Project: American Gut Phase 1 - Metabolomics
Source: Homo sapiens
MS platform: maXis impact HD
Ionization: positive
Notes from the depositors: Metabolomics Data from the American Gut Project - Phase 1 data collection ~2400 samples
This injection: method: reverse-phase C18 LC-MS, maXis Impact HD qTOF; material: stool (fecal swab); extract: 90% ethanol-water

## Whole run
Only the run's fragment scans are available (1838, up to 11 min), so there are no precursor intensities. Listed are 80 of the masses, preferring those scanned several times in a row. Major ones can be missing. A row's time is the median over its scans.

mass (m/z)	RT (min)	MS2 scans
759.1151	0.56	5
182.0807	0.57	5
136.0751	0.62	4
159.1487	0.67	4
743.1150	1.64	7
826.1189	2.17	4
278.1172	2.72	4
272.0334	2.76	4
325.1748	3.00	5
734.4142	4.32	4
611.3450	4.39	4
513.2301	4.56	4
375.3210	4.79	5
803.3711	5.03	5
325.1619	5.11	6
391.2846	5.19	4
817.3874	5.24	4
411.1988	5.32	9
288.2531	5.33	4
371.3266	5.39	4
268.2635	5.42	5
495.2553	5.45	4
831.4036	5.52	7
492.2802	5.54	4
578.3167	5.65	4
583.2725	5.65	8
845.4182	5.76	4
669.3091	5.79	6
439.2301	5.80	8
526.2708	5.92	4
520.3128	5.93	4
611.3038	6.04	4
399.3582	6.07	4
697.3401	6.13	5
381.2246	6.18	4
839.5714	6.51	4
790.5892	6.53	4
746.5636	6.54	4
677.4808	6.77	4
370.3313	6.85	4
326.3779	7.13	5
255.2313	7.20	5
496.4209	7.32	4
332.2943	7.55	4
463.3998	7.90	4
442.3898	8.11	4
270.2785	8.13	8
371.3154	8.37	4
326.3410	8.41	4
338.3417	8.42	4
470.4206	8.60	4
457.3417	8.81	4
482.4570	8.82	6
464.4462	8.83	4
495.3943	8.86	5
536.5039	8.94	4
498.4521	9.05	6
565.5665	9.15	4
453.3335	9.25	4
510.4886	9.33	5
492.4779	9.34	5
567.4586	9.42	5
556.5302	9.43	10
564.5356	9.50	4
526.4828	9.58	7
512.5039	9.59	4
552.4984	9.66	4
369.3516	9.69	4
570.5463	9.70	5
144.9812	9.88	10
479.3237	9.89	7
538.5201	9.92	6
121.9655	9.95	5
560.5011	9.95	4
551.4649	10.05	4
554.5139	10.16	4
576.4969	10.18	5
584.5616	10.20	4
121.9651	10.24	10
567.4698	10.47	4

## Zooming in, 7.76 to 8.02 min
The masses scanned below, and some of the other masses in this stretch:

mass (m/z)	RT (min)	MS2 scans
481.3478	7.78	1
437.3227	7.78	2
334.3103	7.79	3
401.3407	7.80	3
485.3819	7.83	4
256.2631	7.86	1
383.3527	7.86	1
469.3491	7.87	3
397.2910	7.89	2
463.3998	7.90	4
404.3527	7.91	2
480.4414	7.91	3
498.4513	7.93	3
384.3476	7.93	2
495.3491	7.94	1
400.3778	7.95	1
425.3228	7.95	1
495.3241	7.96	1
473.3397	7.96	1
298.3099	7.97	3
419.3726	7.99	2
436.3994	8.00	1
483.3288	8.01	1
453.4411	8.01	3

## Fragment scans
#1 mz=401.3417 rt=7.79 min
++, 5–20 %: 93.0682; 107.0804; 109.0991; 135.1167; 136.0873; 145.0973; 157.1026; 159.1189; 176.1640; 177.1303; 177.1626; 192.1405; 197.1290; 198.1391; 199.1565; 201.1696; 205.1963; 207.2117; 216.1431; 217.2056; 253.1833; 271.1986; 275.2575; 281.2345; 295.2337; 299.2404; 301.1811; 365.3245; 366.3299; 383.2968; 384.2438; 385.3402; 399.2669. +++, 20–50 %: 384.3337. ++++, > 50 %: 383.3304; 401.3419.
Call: Neutral losses: H2O to 383.3304. Tentative formulas, best first: C27H45O2+ 0.67. If C27H45O2+: assigned ions: 383.3304 C27H43O+, 177.1626 C13H21+, 135.1167 C10H15+.

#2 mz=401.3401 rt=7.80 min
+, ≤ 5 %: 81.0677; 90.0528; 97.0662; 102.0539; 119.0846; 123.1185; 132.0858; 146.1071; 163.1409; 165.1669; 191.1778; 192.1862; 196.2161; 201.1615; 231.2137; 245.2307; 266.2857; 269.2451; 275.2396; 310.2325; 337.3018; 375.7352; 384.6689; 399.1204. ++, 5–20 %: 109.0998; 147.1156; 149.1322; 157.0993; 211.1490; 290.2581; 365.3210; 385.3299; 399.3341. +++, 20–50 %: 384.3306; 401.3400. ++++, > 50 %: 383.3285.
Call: Likely formula C27H44O2 ([M+H]+, ion C27H45O2+). Confidence 0.90. Likely class: Steroids and steroid derivatives.
Fragment ions:
401.3400 C27H45O2+ (precursor)
383.3285 C27H43O+ (H2O lost)
269.2451 C17H33O2+
201.1615 C15H21+
157.0993 C12H13+
149.1322 C11H17+
147.1156 C11H15+
109.0998 C8H13+
Chance of each structure for C27H44O2 [M+H]+:
alfacalcidol, C=C1C(=CC=C2CCCC3(C)C2CCC3C(C)CCCC(C)C)CC(O)CC1O (0.33)
cholesta-5,7-dien-3beta,25-diol, CC(CCCC(C)(C)O)C1CCC2C3=CC=C4CC(O)CCC4(C)C3CCC21C (0.12)
7-Dehydrocholesterol 5,6-oxide, CC(C)CCCC(C)C1CCC2C3=CC4OC45CC(O)CCC5(C)C3CCC21C (0.08)
cholesta-5,7-dien-3beta,24S-diol, CC(C)C(O)CCC(C)C1CCC2C3=CC=C4CC(O)CCC4(C)C3CCC21C (0.08)
other (0.39)

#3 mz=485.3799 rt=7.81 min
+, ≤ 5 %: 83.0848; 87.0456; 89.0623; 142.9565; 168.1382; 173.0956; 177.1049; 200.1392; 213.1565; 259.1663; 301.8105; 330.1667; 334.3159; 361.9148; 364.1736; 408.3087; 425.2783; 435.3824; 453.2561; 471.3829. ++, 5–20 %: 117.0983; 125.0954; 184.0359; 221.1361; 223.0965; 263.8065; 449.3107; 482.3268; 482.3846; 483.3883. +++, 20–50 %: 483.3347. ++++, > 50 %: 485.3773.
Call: Ion formula probably C28H53O6+. A better scan would help confirm this.

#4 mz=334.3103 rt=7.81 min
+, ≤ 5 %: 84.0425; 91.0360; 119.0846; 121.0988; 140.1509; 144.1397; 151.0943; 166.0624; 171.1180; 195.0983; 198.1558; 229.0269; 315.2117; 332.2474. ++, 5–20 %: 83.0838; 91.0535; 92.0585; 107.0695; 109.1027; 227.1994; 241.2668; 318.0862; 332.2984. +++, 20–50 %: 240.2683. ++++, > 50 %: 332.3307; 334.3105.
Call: Ion formula probably C22H40NO+. A better scan would help confirm this.

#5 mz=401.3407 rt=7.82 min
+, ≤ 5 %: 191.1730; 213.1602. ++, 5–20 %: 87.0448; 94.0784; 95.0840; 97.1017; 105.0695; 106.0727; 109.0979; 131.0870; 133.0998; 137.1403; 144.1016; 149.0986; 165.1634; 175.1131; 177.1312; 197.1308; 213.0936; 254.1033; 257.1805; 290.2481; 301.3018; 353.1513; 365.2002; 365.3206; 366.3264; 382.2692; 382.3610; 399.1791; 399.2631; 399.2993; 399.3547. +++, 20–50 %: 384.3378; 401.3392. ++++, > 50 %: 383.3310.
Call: Composition C27H45O2+; not identified further.

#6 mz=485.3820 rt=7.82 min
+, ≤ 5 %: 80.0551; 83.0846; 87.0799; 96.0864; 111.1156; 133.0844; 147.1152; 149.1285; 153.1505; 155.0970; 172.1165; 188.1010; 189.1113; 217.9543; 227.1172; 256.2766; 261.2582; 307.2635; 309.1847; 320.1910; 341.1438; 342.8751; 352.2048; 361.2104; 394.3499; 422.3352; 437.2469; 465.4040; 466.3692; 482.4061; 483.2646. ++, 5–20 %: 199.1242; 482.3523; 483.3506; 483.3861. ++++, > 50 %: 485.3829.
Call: Ion formula probably C28H53O6+. A better scan would help confirm this.

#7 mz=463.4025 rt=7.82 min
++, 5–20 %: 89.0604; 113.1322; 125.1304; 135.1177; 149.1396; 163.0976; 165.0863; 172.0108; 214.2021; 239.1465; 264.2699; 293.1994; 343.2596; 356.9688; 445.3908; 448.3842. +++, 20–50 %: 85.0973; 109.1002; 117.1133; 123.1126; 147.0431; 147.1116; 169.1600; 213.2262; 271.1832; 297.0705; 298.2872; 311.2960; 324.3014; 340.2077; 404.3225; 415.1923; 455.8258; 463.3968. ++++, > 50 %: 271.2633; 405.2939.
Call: Neutral losses: H2O to 445.3908. Low-mass fragments fit 149.1396 C5H17N4O+, 147.1116 C6H15N2O2+, 117.1133 C4H13N4+, 113.1322 C8H17+, 109.1002 C8H13+.

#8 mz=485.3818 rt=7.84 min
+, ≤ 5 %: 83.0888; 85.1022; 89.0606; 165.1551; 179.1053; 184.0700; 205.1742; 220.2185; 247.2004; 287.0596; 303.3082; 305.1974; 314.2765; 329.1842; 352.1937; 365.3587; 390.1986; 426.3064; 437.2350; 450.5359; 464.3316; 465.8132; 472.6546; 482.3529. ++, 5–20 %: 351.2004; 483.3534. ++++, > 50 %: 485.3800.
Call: Ion formula probably C28H53O6+. A better scan would help confirm this.

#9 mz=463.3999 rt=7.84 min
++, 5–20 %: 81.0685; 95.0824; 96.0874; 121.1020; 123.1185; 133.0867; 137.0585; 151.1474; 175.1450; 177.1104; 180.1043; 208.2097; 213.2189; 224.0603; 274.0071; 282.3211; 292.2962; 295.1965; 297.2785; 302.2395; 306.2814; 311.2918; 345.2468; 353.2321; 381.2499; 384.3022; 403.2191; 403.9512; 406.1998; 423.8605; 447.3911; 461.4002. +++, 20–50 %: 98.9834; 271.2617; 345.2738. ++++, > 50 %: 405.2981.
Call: Ion formula probably C26H55O6+. A better scan would help confirm this. Much of the strong signal is not assigned to this ion.

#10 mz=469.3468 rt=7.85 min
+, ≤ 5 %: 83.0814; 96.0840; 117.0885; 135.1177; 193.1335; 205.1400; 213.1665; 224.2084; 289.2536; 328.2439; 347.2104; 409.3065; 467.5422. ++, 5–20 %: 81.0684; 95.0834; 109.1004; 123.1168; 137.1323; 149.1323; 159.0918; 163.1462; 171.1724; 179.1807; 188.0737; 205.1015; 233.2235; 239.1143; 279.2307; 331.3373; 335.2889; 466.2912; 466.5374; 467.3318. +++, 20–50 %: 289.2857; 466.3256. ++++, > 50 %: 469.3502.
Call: Low-mass fragments fit 149.1323 C11H17+, 137.1323 C10H17+, 123.1168 C9H15+, 109.1004 C8H13+.

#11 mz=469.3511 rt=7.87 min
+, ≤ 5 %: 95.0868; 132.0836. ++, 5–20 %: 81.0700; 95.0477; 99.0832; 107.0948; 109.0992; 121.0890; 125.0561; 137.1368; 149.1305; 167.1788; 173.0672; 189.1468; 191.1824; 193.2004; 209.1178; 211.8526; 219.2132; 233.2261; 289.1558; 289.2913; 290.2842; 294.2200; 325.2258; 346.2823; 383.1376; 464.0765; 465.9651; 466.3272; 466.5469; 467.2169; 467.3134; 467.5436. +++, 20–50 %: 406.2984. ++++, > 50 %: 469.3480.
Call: Ion formula probably C27H49O6+. A better scan would help confirm this.

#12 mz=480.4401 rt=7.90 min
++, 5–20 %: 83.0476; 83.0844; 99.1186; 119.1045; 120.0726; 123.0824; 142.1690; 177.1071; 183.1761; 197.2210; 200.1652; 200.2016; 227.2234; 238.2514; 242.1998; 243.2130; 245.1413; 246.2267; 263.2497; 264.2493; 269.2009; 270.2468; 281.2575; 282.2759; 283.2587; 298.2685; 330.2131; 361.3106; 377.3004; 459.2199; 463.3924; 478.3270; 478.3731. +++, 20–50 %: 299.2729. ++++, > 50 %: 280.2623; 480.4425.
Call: Low-mass fragments fit 83.0844 C6H11+.

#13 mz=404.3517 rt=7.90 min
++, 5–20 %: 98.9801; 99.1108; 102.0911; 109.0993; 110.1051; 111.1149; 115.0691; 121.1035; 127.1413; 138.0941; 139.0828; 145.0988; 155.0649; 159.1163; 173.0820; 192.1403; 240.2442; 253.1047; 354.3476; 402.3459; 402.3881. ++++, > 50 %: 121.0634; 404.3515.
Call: Likely formula C26H45NO2 ([M+H]+, ion C26H46NO2+).

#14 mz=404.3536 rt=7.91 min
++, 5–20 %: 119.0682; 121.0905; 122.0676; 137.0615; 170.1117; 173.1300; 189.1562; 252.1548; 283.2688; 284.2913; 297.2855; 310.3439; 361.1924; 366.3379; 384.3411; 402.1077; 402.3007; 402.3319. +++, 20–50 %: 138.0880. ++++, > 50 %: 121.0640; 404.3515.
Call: Composition C26H46NO2+; not identified further. A better scan would help confirm this.

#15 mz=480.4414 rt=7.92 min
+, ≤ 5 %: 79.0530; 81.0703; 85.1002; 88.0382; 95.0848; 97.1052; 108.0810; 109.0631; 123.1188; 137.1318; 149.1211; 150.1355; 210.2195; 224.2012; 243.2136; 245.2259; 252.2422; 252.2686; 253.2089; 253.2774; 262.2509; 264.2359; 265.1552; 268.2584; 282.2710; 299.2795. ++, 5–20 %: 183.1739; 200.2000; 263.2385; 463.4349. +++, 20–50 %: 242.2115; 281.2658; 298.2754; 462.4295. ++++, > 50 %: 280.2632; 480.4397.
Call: Likely formula C30H57NO3 ([M+H]+, ion C30H58NO3+). Confidence 0.84.
Fragment ions:
480.4397 C30H58NO3+ (precursor)
462.4295 C30H56NO2+ (H2O lost)
280.2632 C18H34NO+
200.2000 C12H26NO+
183.1739 C12H23O+

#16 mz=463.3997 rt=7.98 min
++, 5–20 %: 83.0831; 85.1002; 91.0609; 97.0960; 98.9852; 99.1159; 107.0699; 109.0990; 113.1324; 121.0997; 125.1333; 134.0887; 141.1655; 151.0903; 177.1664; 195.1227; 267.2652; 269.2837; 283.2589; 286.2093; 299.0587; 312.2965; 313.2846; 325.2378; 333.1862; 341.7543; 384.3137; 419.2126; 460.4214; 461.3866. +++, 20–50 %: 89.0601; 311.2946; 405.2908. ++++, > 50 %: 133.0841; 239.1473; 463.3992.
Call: Likely formula C26H54O6 ([M+H]+, ion C26H55O6+). Much of the strong signal is not assigned to this ion.

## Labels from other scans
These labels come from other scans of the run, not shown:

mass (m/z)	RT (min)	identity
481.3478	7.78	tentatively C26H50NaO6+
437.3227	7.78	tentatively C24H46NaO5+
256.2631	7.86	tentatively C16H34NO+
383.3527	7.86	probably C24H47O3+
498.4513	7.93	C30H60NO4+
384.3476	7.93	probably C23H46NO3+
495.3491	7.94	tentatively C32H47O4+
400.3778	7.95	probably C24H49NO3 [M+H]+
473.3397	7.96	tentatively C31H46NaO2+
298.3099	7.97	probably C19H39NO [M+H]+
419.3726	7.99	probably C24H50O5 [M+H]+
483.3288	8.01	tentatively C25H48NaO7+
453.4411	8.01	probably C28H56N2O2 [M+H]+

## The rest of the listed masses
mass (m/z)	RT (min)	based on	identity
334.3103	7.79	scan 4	tentatively C22H40NO+
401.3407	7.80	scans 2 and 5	probably C27H44O2 [M+H]+
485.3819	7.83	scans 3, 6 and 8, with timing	tentatively C28H53O6+, though it may just be [M+Na]+ of the molecule that gives 463.3998 (C26H54O6)
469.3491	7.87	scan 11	tentatively C27H49O6+
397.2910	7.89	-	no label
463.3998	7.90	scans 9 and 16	probably C26H54O6 [M+H]+ (the spectrum may be mixed)
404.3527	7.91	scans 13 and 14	probably C26H45NO2 [M+H]+
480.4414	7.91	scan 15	probably C30H57NO3 [M+H]+
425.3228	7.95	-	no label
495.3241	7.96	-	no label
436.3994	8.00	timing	probably [M+NH4]+ of the molecule that gives 419.3726 (C24H50O5)

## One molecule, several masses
- At 7.99 min, 2 masses probably come from one molecule, C24H50O5: 419.3726 [M+H]+ and 436.3994 [M+NH4]+.